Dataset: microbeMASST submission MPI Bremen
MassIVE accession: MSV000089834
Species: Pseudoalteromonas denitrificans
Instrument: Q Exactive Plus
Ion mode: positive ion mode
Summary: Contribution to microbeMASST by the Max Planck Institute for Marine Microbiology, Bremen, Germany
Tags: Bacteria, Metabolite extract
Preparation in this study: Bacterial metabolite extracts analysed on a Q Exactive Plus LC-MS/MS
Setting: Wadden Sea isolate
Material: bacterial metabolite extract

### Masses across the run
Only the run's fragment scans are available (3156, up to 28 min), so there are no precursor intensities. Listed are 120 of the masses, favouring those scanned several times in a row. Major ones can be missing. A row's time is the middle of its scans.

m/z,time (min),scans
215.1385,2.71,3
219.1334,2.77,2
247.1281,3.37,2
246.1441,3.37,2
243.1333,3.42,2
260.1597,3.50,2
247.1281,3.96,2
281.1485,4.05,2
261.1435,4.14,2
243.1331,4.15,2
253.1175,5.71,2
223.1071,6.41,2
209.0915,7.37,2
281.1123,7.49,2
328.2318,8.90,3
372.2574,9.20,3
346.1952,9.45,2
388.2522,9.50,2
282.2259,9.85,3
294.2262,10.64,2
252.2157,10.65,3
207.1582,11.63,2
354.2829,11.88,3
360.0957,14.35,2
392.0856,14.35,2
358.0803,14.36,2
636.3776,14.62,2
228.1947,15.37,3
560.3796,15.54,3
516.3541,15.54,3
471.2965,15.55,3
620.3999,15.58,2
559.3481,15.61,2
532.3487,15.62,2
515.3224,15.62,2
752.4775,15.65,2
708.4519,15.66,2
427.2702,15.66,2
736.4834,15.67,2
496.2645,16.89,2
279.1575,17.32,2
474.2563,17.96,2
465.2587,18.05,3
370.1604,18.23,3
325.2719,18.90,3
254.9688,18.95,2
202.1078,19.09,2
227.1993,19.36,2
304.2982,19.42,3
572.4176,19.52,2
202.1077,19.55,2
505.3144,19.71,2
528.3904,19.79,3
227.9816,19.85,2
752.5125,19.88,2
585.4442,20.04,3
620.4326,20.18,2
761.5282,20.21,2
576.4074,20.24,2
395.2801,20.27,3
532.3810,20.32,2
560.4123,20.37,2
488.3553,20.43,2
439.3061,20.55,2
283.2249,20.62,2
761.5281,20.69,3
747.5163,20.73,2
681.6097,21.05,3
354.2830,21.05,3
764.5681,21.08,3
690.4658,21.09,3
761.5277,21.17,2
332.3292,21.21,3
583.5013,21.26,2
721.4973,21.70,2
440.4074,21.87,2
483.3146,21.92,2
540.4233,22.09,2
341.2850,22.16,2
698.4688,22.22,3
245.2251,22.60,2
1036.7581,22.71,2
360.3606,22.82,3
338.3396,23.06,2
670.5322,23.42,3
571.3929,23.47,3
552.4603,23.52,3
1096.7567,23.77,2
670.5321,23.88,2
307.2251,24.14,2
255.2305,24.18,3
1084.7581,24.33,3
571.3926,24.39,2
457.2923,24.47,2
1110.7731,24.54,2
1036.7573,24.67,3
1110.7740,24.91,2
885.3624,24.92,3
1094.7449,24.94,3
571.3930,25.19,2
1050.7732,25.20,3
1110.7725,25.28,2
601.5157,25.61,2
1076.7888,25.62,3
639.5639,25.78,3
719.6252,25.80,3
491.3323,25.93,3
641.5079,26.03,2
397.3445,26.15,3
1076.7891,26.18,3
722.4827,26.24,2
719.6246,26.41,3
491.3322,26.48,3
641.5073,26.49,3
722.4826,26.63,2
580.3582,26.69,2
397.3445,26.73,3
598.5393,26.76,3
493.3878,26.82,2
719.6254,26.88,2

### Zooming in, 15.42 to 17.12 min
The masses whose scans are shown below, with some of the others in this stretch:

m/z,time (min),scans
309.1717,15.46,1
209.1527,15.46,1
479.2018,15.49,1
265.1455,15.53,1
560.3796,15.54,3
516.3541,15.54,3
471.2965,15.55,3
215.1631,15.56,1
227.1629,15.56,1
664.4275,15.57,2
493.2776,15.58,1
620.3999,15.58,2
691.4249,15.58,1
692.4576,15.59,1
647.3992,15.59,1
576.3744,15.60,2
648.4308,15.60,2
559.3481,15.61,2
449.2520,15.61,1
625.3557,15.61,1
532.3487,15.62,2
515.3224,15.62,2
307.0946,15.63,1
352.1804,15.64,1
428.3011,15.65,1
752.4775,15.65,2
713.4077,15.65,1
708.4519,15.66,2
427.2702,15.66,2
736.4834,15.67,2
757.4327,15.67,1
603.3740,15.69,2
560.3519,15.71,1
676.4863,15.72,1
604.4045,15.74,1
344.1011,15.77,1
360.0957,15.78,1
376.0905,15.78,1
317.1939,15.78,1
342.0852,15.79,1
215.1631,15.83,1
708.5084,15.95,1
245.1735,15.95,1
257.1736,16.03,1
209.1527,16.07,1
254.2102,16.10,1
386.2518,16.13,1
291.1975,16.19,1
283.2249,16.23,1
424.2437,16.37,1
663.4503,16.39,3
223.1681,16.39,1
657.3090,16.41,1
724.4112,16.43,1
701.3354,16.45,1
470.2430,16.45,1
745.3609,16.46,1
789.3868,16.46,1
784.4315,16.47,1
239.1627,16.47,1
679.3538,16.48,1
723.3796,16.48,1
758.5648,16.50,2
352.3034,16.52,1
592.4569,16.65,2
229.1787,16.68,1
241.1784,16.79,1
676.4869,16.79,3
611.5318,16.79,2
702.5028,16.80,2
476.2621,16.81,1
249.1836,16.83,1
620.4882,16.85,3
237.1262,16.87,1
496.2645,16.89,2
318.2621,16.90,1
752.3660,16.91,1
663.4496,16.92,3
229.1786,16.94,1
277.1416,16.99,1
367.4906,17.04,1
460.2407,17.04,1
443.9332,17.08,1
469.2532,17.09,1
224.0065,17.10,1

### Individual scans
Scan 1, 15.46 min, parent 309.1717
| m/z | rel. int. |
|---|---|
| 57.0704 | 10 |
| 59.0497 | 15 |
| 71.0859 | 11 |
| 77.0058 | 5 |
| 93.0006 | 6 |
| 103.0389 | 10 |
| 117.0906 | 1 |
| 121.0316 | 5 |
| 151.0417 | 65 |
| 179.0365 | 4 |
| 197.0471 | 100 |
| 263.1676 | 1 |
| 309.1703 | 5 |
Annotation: The ion is best explained as C14H29O5S+.
Peak formulas, by exact mass: m/z 309.1703 precursor; m/z 197.0471 C6H13O5S+ (C8H16 lost); m/z 179.0365 C6H11O4S+ (C8H18O lost); m/z 151.0417 C5H11O3S+ (C9H18O2 lost); m/z 121.0316 C4H9O2S+ (C10H20O3 lost); m/z 103.0389 C4H7O3+; m/z 93.0006 C2H5O2S+; m/z 77.0058 C2H5OS+; m/z 71.0859 C5H11+; m/z 59.0497 C3H7O+; m/z 57.0704 C4H9+

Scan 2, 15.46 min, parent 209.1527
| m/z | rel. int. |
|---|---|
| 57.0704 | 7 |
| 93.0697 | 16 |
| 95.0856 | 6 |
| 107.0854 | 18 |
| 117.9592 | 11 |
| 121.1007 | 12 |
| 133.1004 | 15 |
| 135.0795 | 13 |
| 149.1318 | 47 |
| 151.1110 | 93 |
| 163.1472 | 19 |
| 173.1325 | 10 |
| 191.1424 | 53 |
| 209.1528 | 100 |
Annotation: Composition C13H21O2+; not identified further. (p = 1.00).
Peak formulas, by exact mass: m/z 209.1528 precursor; m/z 191.1424 C13H19O+ (H2O lost); m/z 173.1325 C13H17+ (2 H2O lost); m/z 163.1472 C12H19+ (CH2O2 lost); m/z 151.1110 C10H15O+ (C3H6O lost); m/z 149.1318 C11H17+ (C2H4O2 lost); m/z 135.0795 C9H11O+ (C4H10O lost); m/z 133.1004 C10H13+ (C3H8O2 lost); m/z 121.1007 C9H13+ (C4H8O2 lost); m/z 107.0854 C8H11+ (C5H10O2 lost); m/z 95.0856 C7H11+ (C6H10O2 lost); m/z 93.0697 C7H9+ (C6H12O2 lost); m/z 57.0704 C4H9+ (C9H12O2 lost)

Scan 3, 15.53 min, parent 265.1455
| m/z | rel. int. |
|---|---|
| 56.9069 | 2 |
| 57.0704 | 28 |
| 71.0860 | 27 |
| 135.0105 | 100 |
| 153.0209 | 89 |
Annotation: Ion C12H25O4S+, likely [M+H]+ of C12H24O4S; structure open. (p = 0.97).
Peak formulas, by exact mass: m/z 153.0209 C4H9O4S+ (C8H16 lost); m/z 135.0105 C4H7O3S+ (C8H18O lost); m/z 71.0860 C5H11+ (C7H14O4S lost); m/z 57.0704 C4H9+

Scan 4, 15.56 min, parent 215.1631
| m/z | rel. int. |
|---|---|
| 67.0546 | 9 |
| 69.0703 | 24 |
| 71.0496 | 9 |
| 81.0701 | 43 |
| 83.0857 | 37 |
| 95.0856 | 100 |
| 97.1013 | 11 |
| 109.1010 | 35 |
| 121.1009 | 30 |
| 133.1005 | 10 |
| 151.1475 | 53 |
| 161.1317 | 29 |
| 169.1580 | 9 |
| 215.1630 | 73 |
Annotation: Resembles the [M+H-H2O]+ spectrum of Dodecanedioic acid (O=C(O)CCCCCCCCCCC(=O)O, m/z 213.1485); the precursor differs by +H2. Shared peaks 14, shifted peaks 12. Ion formula C12H23O3+. Likely change: two more hydrogens (a reduced form). The formula is firmer than the structure.
Peak formulas, by exact mass: m/z 215.1630 precursor; m/z 169.1580 C11H21O+ (CH2O2 lost); m/z 161.1317 C12H17+ (3 H2O lost); m/z 151.1475 C11H19+ (CH2O2 + H2O lost); m/z 133.1005 C10H13+; m/z 121.1009 C9H13+; m/z 109.1010 C8H13+ (C4H10O3 lost); m/z 97.1013 C7H13+ (C5H10O3 lost); m/z 95.0856 C7H11+ (C5H12O3 lost); m/z 83.0857 C6H11+ (C6H12O3 lost); m/z 81.0701 C6H9+ (C6H14O3 lost); m/z 71.0496 C4H7O+ (C8H16O2 lost); m/z 69.0703 C5H9+ (C7H14O3 lost); m/z 67.0546 C5H7+ (C7H16O3 lost)

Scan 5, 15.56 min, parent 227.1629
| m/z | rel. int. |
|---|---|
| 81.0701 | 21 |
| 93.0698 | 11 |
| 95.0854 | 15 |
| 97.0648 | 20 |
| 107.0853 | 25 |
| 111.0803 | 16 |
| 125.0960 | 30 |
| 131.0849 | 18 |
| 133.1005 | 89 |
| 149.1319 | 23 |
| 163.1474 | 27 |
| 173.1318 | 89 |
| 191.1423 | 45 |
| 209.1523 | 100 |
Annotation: Ion C13H23O3+, likely [M+H]+ of C13H22O3; structure open. (p = 0.88).
Chance of each structure for C13H22O3 [M+H]+: tridecane-2,7,12-trione, CC(=O)CCCCC(=O)CCCCC(C)=O, p=21%; other, p=79%
Peak formulas, by exact mass: m/z 209.1523 C13H21O2+ (H2O lost); m/z 191.1423 C13H19O+ (2 H2O lost); m/z 173.1318 C13H17+ (3 H2O lost); m/z 163.1474 C12H19+ (CH2O2 + H2O lost); m/z 149.1319 C11H17+ (C2H6O3 lost); m/z 133.1005 C10H13+; m/z 131.0849 C10H11+; m/z 125.0960 C8H13O+ (C5H10O2 lost); m/z 111.0803 C7H11O+ (C6H12O2 lost); m/z 107.0853 C8H11+ (C5H12O3 lost); m/z 97.0648 C6H9O+ (C7H14O2 lost); m/z 95.0854 C7H11+ (C6H12O3 lost); m/z 93.0698 C7H9+ (C6H14O3 lost); m/z 81.0701 C6H9+ (C7H14O3 lost)

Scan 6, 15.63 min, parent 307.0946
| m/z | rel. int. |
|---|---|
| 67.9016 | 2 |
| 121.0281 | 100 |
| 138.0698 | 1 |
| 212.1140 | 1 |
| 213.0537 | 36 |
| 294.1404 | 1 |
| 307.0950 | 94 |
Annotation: Ion C19H15O4+, likely [M+H]+ of C19H14O4; structure open. (p = 0.82).
Chance of each structure for C19H14O4 [M+H]+: O=C(c1ccc(O)cc1)c1ccc(O)cc1-c1ccc(O)cc1, p=12%; other, p=88%
Peak formulas, by exact mass: m/z 307.0950 precursor; m/z 213.0537 C13H9O3+ (C6H6O lost); m/z 121.0281 C7H5O2+ (C12H10O2 lost)

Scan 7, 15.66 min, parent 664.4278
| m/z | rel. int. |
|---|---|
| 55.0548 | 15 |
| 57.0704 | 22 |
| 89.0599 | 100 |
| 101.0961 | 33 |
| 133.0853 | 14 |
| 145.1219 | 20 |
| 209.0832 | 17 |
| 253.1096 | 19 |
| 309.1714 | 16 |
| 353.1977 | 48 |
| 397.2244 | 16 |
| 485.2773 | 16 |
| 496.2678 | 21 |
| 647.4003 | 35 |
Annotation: Ion formula probably C30H66NO12S+. (p = 0.52).
Peak formulas, by exact mass: m/z 647.4003 C30H63O12S+ (NH3 lost); m/z 353.1977 C16H33O6S+; m/z 309.1714 C14H29O5S+; m/z 253.1096 C10H21O5S+; m/z 145.1219 C8H17O2+; m/z 133.0853 C6H13O3+; m/z 101.0961 C6H13O+; m/z 89.0599 C4H9O2+; m/z 57.0704 C4H9+; m/z 55.0548 C4H7+

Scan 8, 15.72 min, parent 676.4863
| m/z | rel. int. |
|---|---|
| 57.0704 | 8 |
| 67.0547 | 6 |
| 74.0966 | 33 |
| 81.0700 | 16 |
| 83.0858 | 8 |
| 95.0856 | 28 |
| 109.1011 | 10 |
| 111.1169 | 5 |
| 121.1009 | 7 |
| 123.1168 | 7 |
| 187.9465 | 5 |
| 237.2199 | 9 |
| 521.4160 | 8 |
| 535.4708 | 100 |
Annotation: PE 31:1, C36H70NO8P, [M+H]+; phosphatidylethanolamine by its class-specific fragments.
Peak formulas, by exact mass: m/z 535.4708 C34H63O4+ (C2H8NO4P lost); m/z 237.2199 C16H29O+; m/z 123.1168 C9H15+; m/z 121.1009 C9H13+; m/z 111.1169 C8H15+; m/z 109.1011 C8H13+; m/z 95.0856 C7H11+; m/z 83.0858 C6H11+; m/z 81.0700 C6H9+; m/z 74.0966 C4H12N+; m/z 67.0547 C5H7+; m/z 57.0704 C4H9+

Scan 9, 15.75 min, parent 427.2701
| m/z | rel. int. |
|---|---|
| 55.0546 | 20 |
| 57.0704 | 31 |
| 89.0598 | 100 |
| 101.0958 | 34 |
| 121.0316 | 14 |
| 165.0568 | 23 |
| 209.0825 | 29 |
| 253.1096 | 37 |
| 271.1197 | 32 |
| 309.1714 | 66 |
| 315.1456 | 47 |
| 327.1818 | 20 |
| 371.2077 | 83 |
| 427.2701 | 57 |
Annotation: Ion C20H43O7S+, likely [M+H]+ of C20H42O7S; structure open. (p = 0.81).
Chance of each structure for C20H42O7S [M+H]+: CCCCOCCOCCOCCS(=O)CCOCCOCCOCCCC (in silico), p=11%; other, p=89%
Peak formulas, by exact mass: m/z 427.2701 precursor; m/z 371.2077 C16H35O7S+ (C4H8 lost); m/z 327.1818 C14H31O6S+ (C6H12O lost); m/z 315.1456 C12H27O7S+ (C8H16 lost); m/z 309.1714 C14H29O5S+ (C6H14O2 lost); m/z 271.1197 C10H23O6S+ (C10H20O lost); m/z 253.1096 C10H21O5S+ (C10H22O2 lost); m/z 165.0568 C6H13O3S+; m/z 121.0316 C4H9O2S+; m/z 101.0958 C6H13O+; m/z 89.0598 C4H9O2+; m/z 57.0704 C4H9+; m/z 55.0546 C4H7+

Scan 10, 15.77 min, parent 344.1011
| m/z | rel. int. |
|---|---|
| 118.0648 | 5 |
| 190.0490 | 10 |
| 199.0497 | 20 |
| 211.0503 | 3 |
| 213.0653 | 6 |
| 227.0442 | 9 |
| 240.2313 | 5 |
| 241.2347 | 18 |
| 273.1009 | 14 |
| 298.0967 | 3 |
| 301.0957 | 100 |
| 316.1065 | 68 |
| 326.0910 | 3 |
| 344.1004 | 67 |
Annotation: Composition C20H14N3O3+; not identified further. (p = 1.00).
Peak formulas, by exact mass: m/z 344.1004 precursor; m/z 316.1065 C19H14N3O2+ (CO lost); m/z 301.0957 C19H13N2O2+ (HNCO lost); m/z 273.1009 C18H13N2O+ (C2HNO2 lost); m/z 227.0442 C12H7N2O3+ (C8H7N lost); m/z 213.0653 C12H9N2O2+ (C8H5NO lost); m/z 199.0497 C11H7N2O2+ (C9H7NO lost); m/z 190.0490 C10H8NO3+ (C10H6N2 lost); m/z 118.0648 C8H8N+

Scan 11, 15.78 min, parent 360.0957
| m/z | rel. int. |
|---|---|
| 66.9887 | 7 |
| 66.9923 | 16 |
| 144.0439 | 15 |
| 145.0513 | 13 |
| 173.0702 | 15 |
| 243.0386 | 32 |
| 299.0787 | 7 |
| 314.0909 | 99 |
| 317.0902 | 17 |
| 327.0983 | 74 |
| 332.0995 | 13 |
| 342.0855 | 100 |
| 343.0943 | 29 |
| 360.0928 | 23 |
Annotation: Ion formula probably C20H14N3O4+. (p = 0.70).
Chance of each structure for C20H13N3O4 [M+H]+: 3,4-bis(6-hydroxy-1H-indol-3-yl)pyrrole-2,5-dione, O=C1N=C(O)C(c2c[nH]c3cc(O)ccc23)=C1c1c[nH]c2cc(O)ccc12, p=16%; other, p=84%
Peak formulas, by exact mass: m/z 343.0943 C20H13N3O3+•; m/z 342.0855 C20H12N3O3+ (H2O lost); m/z 317.0902 C19H13N2O3+ (HNCO lost); m/z 314.0909 C19H12N3O2+ (CH2O2 lost); m/z 243.0386 C12H7N2O4+ (C8H7N lost); m/z 173.0702 C10H9N2O+ (C10H5NO3 lost); m/z 145.0513 C9H7NO+•; m/z 144.0439 C9H6NO+

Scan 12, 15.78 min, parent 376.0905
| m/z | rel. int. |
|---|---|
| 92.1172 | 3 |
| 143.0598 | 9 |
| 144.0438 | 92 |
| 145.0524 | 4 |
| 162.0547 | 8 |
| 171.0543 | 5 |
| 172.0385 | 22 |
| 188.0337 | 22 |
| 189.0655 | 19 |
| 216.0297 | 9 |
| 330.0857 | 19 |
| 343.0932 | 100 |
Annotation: Candidate ion formulas, none certain: C20H14N3O5+ 0.83. The first would be C20H13N3O5 as [M+H]+. Under C20H14N3O5+: assigned ions: 330.0857 C19H12N3O3+, 216.0297 C11H6NO4+, 189.0655 C10H9N2O2+, 188.0337 C10H6NO3+, 172.0385 C10H6NO2+, 171.0543 C10H7N2O+, 162.0547 C9H8NO2+, 144.0438 C9H6NO+, 143.0598 C9H7N2+. Neutral losses: CH2O2 to 330.0857.

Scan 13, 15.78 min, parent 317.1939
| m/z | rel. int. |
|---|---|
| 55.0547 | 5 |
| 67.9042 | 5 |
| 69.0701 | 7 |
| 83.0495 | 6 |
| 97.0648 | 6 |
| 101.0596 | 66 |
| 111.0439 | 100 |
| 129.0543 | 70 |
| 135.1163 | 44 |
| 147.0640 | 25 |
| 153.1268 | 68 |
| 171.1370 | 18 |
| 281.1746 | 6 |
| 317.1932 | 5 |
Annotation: Ion C16H29O6+, likely [M+H]+ of C16H28O6; structure open. (p = 0.96).
Peak formulas, by exact mass: m/z 317.1932 precursor; m/z 281.1746 C16H25O4+ (2 H2O lost); m/z 171.1370 C10H19O2+ (C6H10O4 lost); m/z 153.1268 C10H17O+ (C6H12O5 lost); m/z 147.0640 C6H11O4+ (C10H18O2 lost); m/z 135.1163 C10H15+ (C6H14O6 lost); m/z 129.0543 C6H9O3+ (C10H20O3 lost); m/z 111.0439 C6H7O2+; m/z 101.0596 C5H9O2+; m/z 97.0648 C6H9O+; m/z 83.0495 C5H7O+; m/z 69.0701 C5H9+; m/z 55.0547 C4H7+

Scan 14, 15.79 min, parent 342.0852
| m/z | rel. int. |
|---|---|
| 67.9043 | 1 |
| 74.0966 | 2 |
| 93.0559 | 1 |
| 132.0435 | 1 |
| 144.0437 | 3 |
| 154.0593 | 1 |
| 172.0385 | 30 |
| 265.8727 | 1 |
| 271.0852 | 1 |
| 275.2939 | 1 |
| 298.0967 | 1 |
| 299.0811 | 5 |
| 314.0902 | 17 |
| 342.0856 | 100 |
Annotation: Ion formula probably C20H12N3O3+. This ion alone may not settle the call. (p = 0.69).
Peak formulas, by exact mass: m/z 342.0856 precursor; m/z 299.0811 C19H11N2O2+ (HNCO lost); m/z 172.0385 C10H6NO2+ (C10H6N2O lost); m/z 144.0437 C9H6NO+ (C11H6N2O2 lost)

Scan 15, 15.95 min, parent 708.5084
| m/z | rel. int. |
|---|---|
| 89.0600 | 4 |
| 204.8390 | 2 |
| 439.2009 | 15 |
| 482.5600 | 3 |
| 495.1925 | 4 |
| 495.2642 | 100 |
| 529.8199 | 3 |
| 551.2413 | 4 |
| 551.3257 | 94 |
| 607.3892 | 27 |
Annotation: Candidate ion formulas, none certain: C44H71NO4P+ 0.12.

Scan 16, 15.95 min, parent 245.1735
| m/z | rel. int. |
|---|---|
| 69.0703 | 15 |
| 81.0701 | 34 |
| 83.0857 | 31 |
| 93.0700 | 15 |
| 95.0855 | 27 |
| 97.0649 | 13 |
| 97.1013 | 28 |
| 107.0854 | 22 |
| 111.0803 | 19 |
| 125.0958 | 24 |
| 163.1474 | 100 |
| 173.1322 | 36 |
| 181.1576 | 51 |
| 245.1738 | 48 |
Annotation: [M+H]+ of Brassylic acid (C13H24O4); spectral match. C(CCCCCCCCCC(=O)O)CC(=O)O The spectrum does not place double bonds or branches.
Peak formulas, by exact mass: m/z 245.1738 precursor; m/z 181.1576 C12H21O+ (CH2O2 + H2O lost); m/z 173.1322 C13H17+; m/z 163.1474 C12H19+; m/z 125.0958 C8H13O+ (C5H12O3 lost); m/z 111.0803 C7H11O+ (C6H14O3 lost); m/z 107.0854 C8H11+; m/z 97.1013 C7H13+ (C6H12O4 lost); m/z 97.0649 C6H9O+ (C7H16O3 lost); m/z 95.0855 C7H11+ (C6H14O4 lost); m/z 93.0700 C7H9+; m/z 83.0857 C6H11+ (C7H14O4 lost); m/z 81.0701 C6H9+ (C7H16O4 lost); m/z 69.0703 C5H9+ (C8H16O4 lost)

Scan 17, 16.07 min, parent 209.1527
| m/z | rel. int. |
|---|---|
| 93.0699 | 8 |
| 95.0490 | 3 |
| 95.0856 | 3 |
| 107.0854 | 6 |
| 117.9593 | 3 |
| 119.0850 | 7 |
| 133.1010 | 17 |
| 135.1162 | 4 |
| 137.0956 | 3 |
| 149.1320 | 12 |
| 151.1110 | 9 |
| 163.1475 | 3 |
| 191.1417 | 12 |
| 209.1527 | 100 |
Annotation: Composition C13H21O2+; not identified further. (p = 1.00).
Peak formulas, by exact mass: m/z 209.1527 precursor; m/z 191.1417 C13H19O+ (H2O lost); m/z 163.1475 C12H19+ (CH2O2 lost); m/z 151.1110 C10H15O+ (C3H6O lost); m/z 149.1320 C11H17+ (C2H4O2 lost); m/z 137.0956 C9H13O+ (C4H8O lost); m/z 135.1162 C10H15+ (C3H6O2 lost); m/z 133.1010 C10H13+ (C3H8O2 lost); m/z 119.0850 C9H11+ (C4H10O2 lost); m/z 107.0854 C8H11+ (C5H10O2 lost); m/z 95.0856 C7H11+ (C6H10O2 lost); m/z 95.0490 C6H7O+ (C7H14O lost); m/z 93.0699 C7H9+ (C6H12O2 lost)

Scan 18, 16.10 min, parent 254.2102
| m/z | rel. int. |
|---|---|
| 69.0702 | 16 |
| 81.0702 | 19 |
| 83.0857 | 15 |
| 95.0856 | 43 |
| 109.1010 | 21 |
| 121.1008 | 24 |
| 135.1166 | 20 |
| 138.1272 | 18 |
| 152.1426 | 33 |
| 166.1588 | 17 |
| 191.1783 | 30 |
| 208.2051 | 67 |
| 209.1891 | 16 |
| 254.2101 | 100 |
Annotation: Composition C15H28NO2+; not identified further. (p = 0.97).
Peak formulas, by exact mass: m/z 254.2101 precursor; m/z 209.1891 C14H25O+ (CH3NO lost); m/z 208.2051 C14H26N+ (CH2O2 lost); m/z 191.1783 C14H23+ (CH5NO2 lost); m/z 166.1588 C11H20N+ (C4H8O2 lost); m/z 152.1426 C10H18N+ (C5H10O2 lost); m/z 138.1272 C9H16N+ (C6H12O2 lost); m/z 135.1166 C10H15+ (C5H13NO2 lost); m/z 121.1008 C9H13+ (C6H15NO2 lost); m/z 109.1010 C8H13+ (C7H15NO2 lost); m/z 95.0856 C7H11+ (C8H17NO2 lost); m/z 83.0857 C6H11+ (C9H17NO2 lost); m/z 81.0702 C6H9+ (C9H19NO2 lost); m/z 69.0702 C5H9+ (C10H19NO2 lost)

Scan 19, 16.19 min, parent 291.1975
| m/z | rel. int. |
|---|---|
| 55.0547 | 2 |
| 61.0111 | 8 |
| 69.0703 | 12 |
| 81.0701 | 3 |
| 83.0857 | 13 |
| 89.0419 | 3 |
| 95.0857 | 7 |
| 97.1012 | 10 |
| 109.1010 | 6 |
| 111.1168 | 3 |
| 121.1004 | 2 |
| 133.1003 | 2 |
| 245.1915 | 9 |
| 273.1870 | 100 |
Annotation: Candidate ion formulas, none certain: C15H31O3S+ 0.71. The first would be C15H30O3S as [M+H]+. Under C15H31O3S+: fragments: 273.1870 C15H29O2S+, 109.1010 C8H13+, 97.1012 C7H13+, 95.0857 C7H11+, 83.0857 C6H11+, 69.0703 C5H9+, 61.0111 C2H5S+. Neutral losses: H2O to 273.1870.

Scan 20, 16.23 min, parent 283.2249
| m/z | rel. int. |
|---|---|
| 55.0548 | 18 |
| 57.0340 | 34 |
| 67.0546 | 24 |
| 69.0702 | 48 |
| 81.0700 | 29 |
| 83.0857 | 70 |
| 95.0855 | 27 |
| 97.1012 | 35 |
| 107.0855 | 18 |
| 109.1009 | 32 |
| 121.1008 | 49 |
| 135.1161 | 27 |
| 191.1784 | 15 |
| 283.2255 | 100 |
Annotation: A weak lead: MG 14:1, C17H32O4, [M+H-H2O]+. (p = 0.55).
Peak formulas, by exact mass: m/z 283.2255 precursor; m/z 191.1784 C14H23+ (C3H8O3 lost); m/z 135.1161 C10H15+ (C7H16O3 lost); m/z 121.1008 C9H13+ (C8H18O3 lost); m/z 109.1009 C8H13+ (C9H18O3 lost); m/z 107.0855 C8H11+ (C9H20O3 lost); m/z 97.1012 C7H13+ (C10H18O3 lost); m/z 95.0855 C7H11+ (C10H20O3 lost); m/z 83.0857 C6H11+; m/z 81.0700 C6H9+; m/z 69.0702 C5H9+; m/z 67.0546 C5H7+; m/z 57.0340 C3H5O+; m/z 55.0548 C4H7+

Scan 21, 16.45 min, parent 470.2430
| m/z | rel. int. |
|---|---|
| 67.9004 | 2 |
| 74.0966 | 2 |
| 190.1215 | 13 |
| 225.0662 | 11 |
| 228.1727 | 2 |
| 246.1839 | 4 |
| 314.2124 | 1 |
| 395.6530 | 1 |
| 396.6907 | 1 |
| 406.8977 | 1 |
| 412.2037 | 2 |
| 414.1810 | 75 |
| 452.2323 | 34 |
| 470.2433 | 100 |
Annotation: Candidate ion formulas, none certain: C27H37NO4P+ 0.80; C28H37ClNO3+ 0.10. The first would be C27H36NO4P as [M+H]+. Under C27H37NO4P+: fragment formulas: 452.2323 C27H35NO3P+, 414.1810 C23H29NO4P+, 246.1839 C16H24NO+, 225.0662 C11H14O3P+, 190.1215 C12H16NO+. Neutral losses: C4H8 to 414.1810.

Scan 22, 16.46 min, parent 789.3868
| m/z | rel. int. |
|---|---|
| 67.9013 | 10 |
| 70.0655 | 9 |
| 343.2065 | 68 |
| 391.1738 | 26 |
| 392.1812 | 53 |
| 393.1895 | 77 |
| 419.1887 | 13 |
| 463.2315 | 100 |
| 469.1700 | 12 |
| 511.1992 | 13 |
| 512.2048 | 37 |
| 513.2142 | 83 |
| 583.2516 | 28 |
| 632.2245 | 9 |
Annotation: Small ions: 70.0655 C4H8N+.

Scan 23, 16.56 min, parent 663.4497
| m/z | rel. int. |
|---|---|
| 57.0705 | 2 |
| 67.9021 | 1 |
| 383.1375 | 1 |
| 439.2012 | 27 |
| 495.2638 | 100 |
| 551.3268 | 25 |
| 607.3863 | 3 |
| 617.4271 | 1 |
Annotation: [M+H]+ of Tris(2,4-di-tert-butylphenyl)phosphate (C42H63O4P); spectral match. CC(C)(C)c1ccc(OP(=O)(Oc2ccc(C(C)(C)C)cc2C(C)(C)C)Oc2ccc(C(C)(C)C)cc2C(C)(C)C)c(C(C)(C)C)c1.
Peak formulas, by exact mass: m/z 551.3268 C34H48O4P+ (C8H16 lost); m/z 495.2638 C30H40O4P+ (C12H24 lost); m/z 439.2012 C26H32O4P+

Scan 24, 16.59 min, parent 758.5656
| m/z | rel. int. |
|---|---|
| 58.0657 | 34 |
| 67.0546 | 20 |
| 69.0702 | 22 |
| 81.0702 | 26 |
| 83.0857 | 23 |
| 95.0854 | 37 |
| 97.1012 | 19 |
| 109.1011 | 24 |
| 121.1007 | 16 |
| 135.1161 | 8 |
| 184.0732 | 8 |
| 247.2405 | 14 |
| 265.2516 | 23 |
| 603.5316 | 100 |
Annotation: Ion C42H81NO8P+, likely [M+H]+ of C42H80NO8P; structure open. (p = 0.97). Likely class: Glycerophospholipids.
Peak formulas, by exact mass: m/z 603.5316 C39H71O4+ (C3H10NO4P lost); m/z 265.2516 C18H33O+; m/z 247.2405 C18H31+; m/z 184.0732 C5H15NO4P+; m/z 135.1161 C10H15+; m/z 121.1007 C9H13+; m/z 109.1011 C8H13+; m/z 97.1012 C7H13+; m/z 95.0854 C7H11+; m/z 83.0857 C6H11+; m/z 81.0702 C6H9+; m/z 69.0702 C5H9+; m/z 67.0546 C5H7+; m/z 58.0657 C3H8N+

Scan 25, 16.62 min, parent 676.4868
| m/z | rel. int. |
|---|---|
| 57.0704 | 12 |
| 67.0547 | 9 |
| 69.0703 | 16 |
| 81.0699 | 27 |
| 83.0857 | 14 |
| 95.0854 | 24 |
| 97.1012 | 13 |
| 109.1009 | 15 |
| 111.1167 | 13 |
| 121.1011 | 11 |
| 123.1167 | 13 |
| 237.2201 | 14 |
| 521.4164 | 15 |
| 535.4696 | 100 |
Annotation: phosphatidylethanolamine; PE 31:1; C36H70NO8P; [M+H]+.
Peak formulas, by exact mass: m/z 535.4696 C34H63O4+ (C2H8NO4P lost); m/z 237.2201 C16H29O+; m/z 123.1167 C9H15+; m/z 121.1011 C9H13+; m/z 111.1167 C8H15+; m/z 109.1009 C8H13+; m/z 97.1012 C7H13+; m/z 95.0854 C7H11+; m/z 83.0857 C6H11+; m/z 81.0699 C6H9+; m/z 69.0703 C5H9+; m/z 67.0547 C5H7+; m/z 57.0704 C4H9+

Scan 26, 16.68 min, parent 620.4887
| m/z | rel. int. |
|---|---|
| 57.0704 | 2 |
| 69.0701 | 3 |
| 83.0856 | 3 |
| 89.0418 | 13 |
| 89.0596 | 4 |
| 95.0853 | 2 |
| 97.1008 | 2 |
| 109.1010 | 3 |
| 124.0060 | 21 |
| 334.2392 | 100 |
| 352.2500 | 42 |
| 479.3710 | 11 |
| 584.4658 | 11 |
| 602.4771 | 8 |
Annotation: [M+H]+ of C34H69NO6S; a weak lead is Sulfobacin A, CC(C)CCCCCCCCCCCC(O)CC(=O)NC(CS(=O)(=O)O)C(O)CCCCCCCCCCCC(C)C or something close to it. (p = 0.53).
Peak formulas, by exact mass: m/z 352.2500 C17H38NO4S+; m/z 334.2392 C17H36NO3S+; m/z 124.0060 C2H6NO3S+; m/z 89.0418 C4H9S+

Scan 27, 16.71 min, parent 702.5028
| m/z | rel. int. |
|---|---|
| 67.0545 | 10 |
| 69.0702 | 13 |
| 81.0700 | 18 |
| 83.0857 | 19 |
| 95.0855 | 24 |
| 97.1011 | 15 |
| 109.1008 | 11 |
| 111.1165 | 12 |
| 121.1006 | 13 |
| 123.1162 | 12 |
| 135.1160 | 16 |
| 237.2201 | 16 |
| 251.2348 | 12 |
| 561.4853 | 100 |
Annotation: PE 33:2, C38H72NO8P, [M+H]+; phosphatidylethanolamine by its class-specific fragments.
Peak formulas, by exact mass: m/z 561.4853 C36H65O4+ (C2H8NO4P lost); m/z 237.2201 C16H29O+; m/z 135.1160 C10H15+; m/z 123.1162 C9H15+; m/z 121.1006 C9H13+; m/z 111.1165 C8H15+; m/z 109.1008 C8H13+; m/z 97.1011 C7H13+; m/z 95.0855 C7H11+; m/z 83.0857 C6H11+; m/z 81.0700 C6H9+; m/z 69.0702 C5H9+; m/z 67.0545 C5H7+

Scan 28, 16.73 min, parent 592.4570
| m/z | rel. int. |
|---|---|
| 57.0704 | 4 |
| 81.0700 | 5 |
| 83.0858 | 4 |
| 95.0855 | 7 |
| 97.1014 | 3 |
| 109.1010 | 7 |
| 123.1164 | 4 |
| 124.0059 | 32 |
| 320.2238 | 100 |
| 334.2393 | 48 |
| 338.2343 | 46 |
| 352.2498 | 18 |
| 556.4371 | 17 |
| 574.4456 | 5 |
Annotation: Ion C32H66NO6S+, likely [M+H]+ of C32H65NO6S; structure open. (p = 0.91). Likely class: Fatty Acyls.
Chance of each structure for C32H65NO6S [M+H]+: CC(C)CCCCCCCCCCCC(O)C(CS(=O)(=O)O)NC(=O)C(O)CCCCCCCCCCC(C)C, p=23%; CCCCCCCCCCCCCCC(O)C(CS(=O)(=O)O)NC(=O)C(O)CCCCCCCCCCCCC, p=3%; other, p=74%
Peak formulas, by exact mass: m/z 556.4371 C32H62NO4S+ (2 H2O lost); m/z 352.2498 C17H38NO4S+; m/z 338.2343 C16H36NO4S+; m/z 334.2393 C17H36NO3S+; m/z 320.2238 C16H34NO3S+; m/z 124.0059 C2H6NO3S+; m/z 123.1164 C9H15+; m/z 109.1010 C8H13+; m/z 95.0855 C7H11+; m/z 83.0858 C6H11+; m/z 81.0700 C6H9+; m/z 57.0704 C4H9+

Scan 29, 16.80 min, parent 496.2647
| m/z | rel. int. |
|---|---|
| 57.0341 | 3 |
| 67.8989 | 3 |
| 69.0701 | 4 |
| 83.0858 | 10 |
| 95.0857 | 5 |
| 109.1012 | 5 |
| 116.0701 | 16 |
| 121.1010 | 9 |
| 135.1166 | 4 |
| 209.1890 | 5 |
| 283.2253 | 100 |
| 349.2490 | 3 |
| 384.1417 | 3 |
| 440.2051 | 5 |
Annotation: Candidate ion formulas, none certain: C22H43NO9P+ 0.52. The first would be C22H42NO9P as [M+H]+. Under C22H43NO9P+: fragments: 440.2051 C18H35NO9P+, 283.2253 C17H31O3+, 209.1890 C14H25O+, 135.1166 C10H15+, 121.1010 C9H13+, 116.0701 C5H10NO2+, 109.1012 C8H13+, 95.0857 C7H11+, 83.0858 C6H11+.

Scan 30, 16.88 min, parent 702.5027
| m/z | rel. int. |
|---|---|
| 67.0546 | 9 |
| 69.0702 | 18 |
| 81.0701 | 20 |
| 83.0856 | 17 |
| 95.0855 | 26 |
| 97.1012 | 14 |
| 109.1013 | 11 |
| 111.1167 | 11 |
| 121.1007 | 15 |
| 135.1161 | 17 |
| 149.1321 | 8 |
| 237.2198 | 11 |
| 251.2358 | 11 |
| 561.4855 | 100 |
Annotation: Level 3: PE 33:2 | C38H72NO8P | [M+H]+.
Peak formulas, by exact mass: m/z 561.4855 C36H65O4+ (C2H8NO4P lost); m/z 251.2358 C17H31O+; m/z 237.2198 C16H29O+; m/z 149.1321 C11H17+; m/z 135.1161 C10H15+; m/z 121.1007 C9H13+; m/z 111.1167 C8H15+; m/z 109.1013 C8H13+; m/z 97.1012 C7H13+; m/z 95.0855 C7H11+; m/z 83.0856 C6H11+; m/z 81.0701 C6H9+; m/z 69.0702 C5H9+; m/z 67.0546 C5H7+

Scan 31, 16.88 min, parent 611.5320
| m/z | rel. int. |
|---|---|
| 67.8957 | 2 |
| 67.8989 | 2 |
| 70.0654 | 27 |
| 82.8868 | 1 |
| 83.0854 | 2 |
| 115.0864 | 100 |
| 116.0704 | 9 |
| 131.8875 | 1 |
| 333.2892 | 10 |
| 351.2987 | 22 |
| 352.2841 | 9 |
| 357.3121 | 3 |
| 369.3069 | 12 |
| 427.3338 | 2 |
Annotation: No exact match. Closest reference: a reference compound, CCCCCCCCCCCCCCC(=O)OC(CCCCCCC)CCCCCCC(=O)NC(CCCN)C(=O)O ([M+H]+ 597.5201), shifted by +14.0157 (+CH2). 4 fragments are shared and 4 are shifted. Likely C36H70N2O5, observed as [M+H]+. Suggests one more CH2 (methylated form or homolog). The link is tentative.
Peak formulas, by exact mass: m/z 357.3121 C20H41N2O3+; m/z 352.2841 C21H38NO3+; m/z 351.2987 C21H39N2O2+; m/z 333.2892 C21H37N2O+; m/z 116.0704 C5H10NO2+; m/z 115.0864 C5H11N2O+; m/z 70.0654 C4H8N+

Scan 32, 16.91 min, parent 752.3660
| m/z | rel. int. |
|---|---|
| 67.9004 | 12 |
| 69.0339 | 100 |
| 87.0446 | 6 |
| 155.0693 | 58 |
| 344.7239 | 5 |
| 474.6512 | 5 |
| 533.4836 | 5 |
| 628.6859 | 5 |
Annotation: Ion C34H58NO17+, likely [M+NH4]+ of C34H54O17; structure open. (p = 0.89).
Chance of each structure for C34H54O17 [M+NH4]+: CCOC(=O)CC(C)OC(=O)CC(C)OC(=O)CC(C)OC(=O)CC(C)OC(=O)CC(C)OC(=O)CC(C)OC(=O)CC(C)OC(=O)CC(C)O (in silico), p=21%; other, p=79%
Peak formulas, by exact mass: m/z 155.0693 C8H11O3+; m/z 87.0446 C4H7O2+; m/z 69.0339 C4H5O+

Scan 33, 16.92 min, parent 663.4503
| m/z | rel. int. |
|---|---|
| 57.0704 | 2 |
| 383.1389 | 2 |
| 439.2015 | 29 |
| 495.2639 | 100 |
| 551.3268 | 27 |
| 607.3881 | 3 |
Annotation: [M+H]+, C42H63O4P, CC(C)(C)c1ccc(OP(=O)(Oc2ccc(C(C)(C)C)cc2C(C)(C)C)Oc2ccc(C(C)(C)C)cc2C(C)(C)C)c(C(C)(C)C)c1, Tris(2,4-di-tert-butylphenyl)phosphate [level 2].
Peak formulas, by exact mass: m/z 607.3881 C38H56O4P+ (C4H8 lost); m/z 551.3268 C34H48O4P+ (C8H16 lost); m/z 495.2639 C30H40O4P+ (C12H24 lost); m/z 439.2015 C26H32O4P+; m/z 383.1389 C22H24O4P+

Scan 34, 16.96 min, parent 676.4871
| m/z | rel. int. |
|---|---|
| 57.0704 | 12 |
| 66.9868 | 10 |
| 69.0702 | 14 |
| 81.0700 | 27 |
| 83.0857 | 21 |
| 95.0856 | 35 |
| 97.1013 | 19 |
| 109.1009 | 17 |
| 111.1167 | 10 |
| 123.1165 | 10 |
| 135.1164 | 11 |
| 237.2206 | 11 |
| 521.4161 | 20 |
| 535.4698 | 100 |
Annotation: phosphatidylethanolamine; PE 31:1; C36H70NO8P; [M+H]+.
Peak formulas, by exact mass: m/z 535.4698 C34H63O4+ (C2H8NO4P lost); m/z 237.2206 C16H29O+; m/z 135.1164 C10H15+; m/z 123.1165 C9H15+; m/z 111.1167 C8H15+; m/z 109.1009 C8H13+; m/z 97.1013 C7H13+; m/z 95.0856 C7H11+; m/z 83.0857 C6H11+; m/z 81.0700 C6H9+; m/z 69.0702 C5H9+; m/z 57.0704 C4H9+

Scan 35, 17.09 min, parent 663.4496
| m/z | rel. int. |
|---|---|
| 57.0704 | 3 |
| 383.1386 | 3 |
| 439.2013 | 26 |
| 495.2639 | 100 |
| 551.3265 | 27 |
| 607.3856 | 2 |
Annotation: C42H63O4P, seen as [M+H]+. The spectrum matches Tris(2,4-di-tert-butylphenyl)phosphate, c1cc(C(C)(C)C)cc(C(C)(C)C)c1OP(=O)(Oc1ccc(C(C)(C)C)cc1C(C)(C)C)Oc1ccc(C(C)(C)C)cc1C(C)(C)C (MSI level 2).
Peak formulas, by exact mass: m/z 551.3265 C34H48O4P+ (C8H16 lost); m/z 495.2639 C30H40O4P+ (C12H24 lost); m/z 439.2013 C26H32O4P+; m/z 383.1386 C22H24O4P+

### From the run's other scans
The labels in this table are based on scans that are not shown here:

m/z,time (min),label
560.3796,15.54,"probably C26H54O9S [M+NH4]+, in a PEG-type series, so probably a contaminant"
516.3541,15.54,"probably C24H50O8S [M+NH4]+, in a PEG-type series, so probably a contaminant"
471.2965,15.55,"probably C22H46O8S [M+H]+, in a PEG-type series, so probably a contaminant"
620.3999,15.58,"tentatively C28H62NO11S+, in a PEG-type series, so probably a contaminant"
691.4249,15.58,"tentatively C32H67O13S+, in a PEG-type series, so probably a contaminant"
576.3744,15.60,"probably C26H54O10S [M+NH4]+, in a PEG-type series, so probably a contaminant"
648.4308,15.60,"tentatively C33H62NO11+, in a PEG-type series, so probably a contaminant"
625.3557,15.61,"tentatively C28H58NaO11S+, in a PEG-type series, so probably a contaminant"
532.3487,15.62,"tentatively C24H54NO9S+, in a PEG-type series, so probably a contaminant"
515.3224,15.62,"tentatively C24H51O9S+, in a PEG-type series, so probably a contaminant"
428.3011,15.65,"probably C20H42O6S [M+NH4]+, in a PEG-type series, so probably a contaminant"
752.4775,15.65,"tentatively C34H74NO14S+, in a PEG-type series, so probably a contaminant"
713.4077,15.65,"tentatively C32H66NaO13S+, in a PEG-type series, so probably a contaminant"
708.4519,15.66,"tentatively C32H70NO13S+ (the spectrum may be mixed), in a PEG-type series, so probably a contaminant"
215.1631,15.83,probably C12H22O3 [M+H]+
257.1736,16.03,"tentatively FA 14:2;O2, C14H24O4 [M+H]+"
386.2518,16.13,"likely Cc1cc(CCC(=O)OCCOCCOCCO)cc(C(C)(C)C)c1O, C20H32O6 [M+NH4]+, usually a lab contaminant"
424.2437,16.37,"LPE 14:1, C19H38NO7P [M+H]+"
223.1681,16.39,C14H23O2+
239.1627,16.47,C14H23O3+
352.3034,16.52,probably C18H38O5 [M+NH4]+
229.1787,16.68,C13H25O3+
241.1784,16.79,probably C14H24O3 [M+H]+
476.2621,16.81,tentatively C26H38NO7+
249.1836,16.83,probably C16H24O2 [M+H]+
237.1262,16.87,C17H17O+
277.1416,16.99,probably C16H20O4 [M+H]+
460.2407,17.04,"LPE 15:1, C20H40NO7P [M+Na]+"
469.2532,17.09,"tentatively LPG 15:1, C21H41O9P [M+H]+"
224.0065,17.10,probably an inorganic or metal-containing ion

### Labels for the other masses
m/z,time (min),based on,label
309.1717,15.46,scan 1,C14H29O5S+
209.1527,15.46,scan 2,C13H21O2+
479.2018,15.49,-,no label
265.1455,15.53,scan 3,probably C12H24O4S [M+H]+
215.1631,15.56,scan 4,C12H23O3+
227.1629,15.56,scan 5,probably C13H22O3 [M+H]+
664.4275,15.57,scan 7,"tentatively C30H66NO12S+, in a PEG-type series, so probably a contaminant"
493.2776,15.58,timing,"probably [M+Na]+ of the molecule that gives 471.2965 (C22H46O8S), in a PEG-type series, so probably a contaminant"
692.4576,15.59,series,"probably an ethoxylated polymer, one of a series 44.026 Da apart in neutral mass"
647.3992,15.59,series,"probably an ethoxylated polymer, one of a series 44.026 Da apart in neutral mass"
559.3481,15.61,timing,"probably [M+H]+ of the molecule that gives 576.3744 (C26H54O10S), in a PEG-type series, so probably a contaminant"
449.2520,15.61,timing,"probably [M+Na]+ of the molecule that gives 427.2702 (C20H42O7S), in a PEG-type series, so probably a contaminant"
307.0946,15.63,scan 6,probably C19H14O4 [M+H]+
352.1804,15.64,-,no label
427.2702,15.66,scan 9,"probably C20H42O7S [M+H]+, in a PEG-type series, so probably a contaminant"
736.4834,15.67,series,"probably an ethoxylated polymer, one of a series 44.026 Da apart in neutral mass"
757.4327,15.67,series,"probably an ethoxylated polymer, one of a series 44.026 Da apart in neutral mass"
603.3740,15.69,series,"probably an ethoxylated polymer, one of a series 44.026 Da apart in neutral mass"
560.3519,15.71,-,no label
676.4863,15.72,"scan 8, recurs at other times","PE 31:1, C36H70NO8P [M+H]+ (perhaps background, or a peak's tail)"
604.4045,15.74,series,"probably an ethoxylated polymer, one of a series 44.026 Da apart in neutral mass"
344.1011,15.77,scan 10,C20H14N3O3+
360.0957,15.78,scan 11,tentatively C20H14N3O4+
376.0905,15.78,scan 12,no label
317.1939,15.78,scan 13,probably C16H28O6 [M+H]+
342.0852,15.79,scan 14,tentatively C20H12N3O3+
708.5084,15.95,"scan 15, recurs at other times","no label (perhaps background, or a peak's tail)"
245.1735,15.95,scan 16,"putatively Brassylic acid or an isomer, C13H24O4 [M+H]+, usually a lab contaminant"
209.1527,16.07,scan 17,C13H21O2+
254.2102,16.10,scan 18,C15H28NO2+
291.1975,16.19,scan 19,no label
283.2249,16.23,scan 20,"tentatively MG 14:1, C17H32O4 [M+H-H2O]+"
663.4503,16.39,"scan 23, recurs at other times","putatively Tris(2,4-di-tert-butylphenyl)phosphate, C42H63O4P [M+H]+, usually a lab contaminant (perhaps background, or a peak's tail)"
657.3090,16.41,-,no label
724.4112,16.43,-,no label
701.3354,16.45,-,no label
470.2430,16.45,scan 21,no label
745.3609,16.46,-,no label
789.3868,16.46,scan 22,no label
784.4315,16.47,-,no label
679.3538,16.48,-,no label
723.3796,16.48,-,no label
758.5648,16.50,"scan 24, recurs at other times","probably C42H80NO8P [M+H]+ (perhaps background, or a peak's tail)"
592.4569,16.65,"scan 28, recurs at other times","probably C32H65NO6S [M+H]+ (perhaps background, or a peak's tail)"
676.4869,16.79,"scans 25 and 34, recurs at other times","PE 31:1, C36H70NO8P [M+H]+ (perhaps background, or a peak's tail)"
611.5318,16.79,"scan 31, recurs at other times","probably C36H70N2O5 [M+H]+ (perhaps background, or a peak's tail)"
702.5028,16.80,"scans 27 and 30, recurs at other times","PE 33:2, C38H72NO8P [M+H]+ (perhaps background, or a peak's tail)"
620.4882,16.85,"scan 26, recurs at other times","tentatively Sulfobacin A or an isomer, C34H69NO6S [M+H]+ (perhaps background, or a peak's tail)"
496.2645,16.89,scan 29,no label
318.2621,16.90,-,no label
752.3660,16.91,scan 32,probably C34H54O17 [M+NH4]+
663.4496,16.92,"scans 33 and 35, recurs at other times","putatively Tris(2,4-di-tert-butylphenyl)phosphate, C42H63O4P [M+H]+, usually a lab contaminant (perhaps background, or a peak's tail)"
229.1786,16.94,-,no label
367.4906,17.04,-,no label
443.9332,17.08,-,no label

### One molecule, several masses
- At 15.55 min, 2 masses probably come from one molecule, C22H46O8S, in a PEG-type series, so probably a contaminant: 471.2965 [M+H]+ and 493.2776 [M+Na]+.
- At 15.60 min, 2 masses probably come from one molecule, C26H54O10S, in a PEG-type series, so probably a contaminant: 576.3744 [M+NH4]+ and 559.3481 [M+H]+.
- At 15.66 min, 2 masses probably come from one molecule, C20H42O7S, in a PEG-type series, so probably a contaminant: 427.2702 [M+H]+ and 449.2520 [M+Na]+.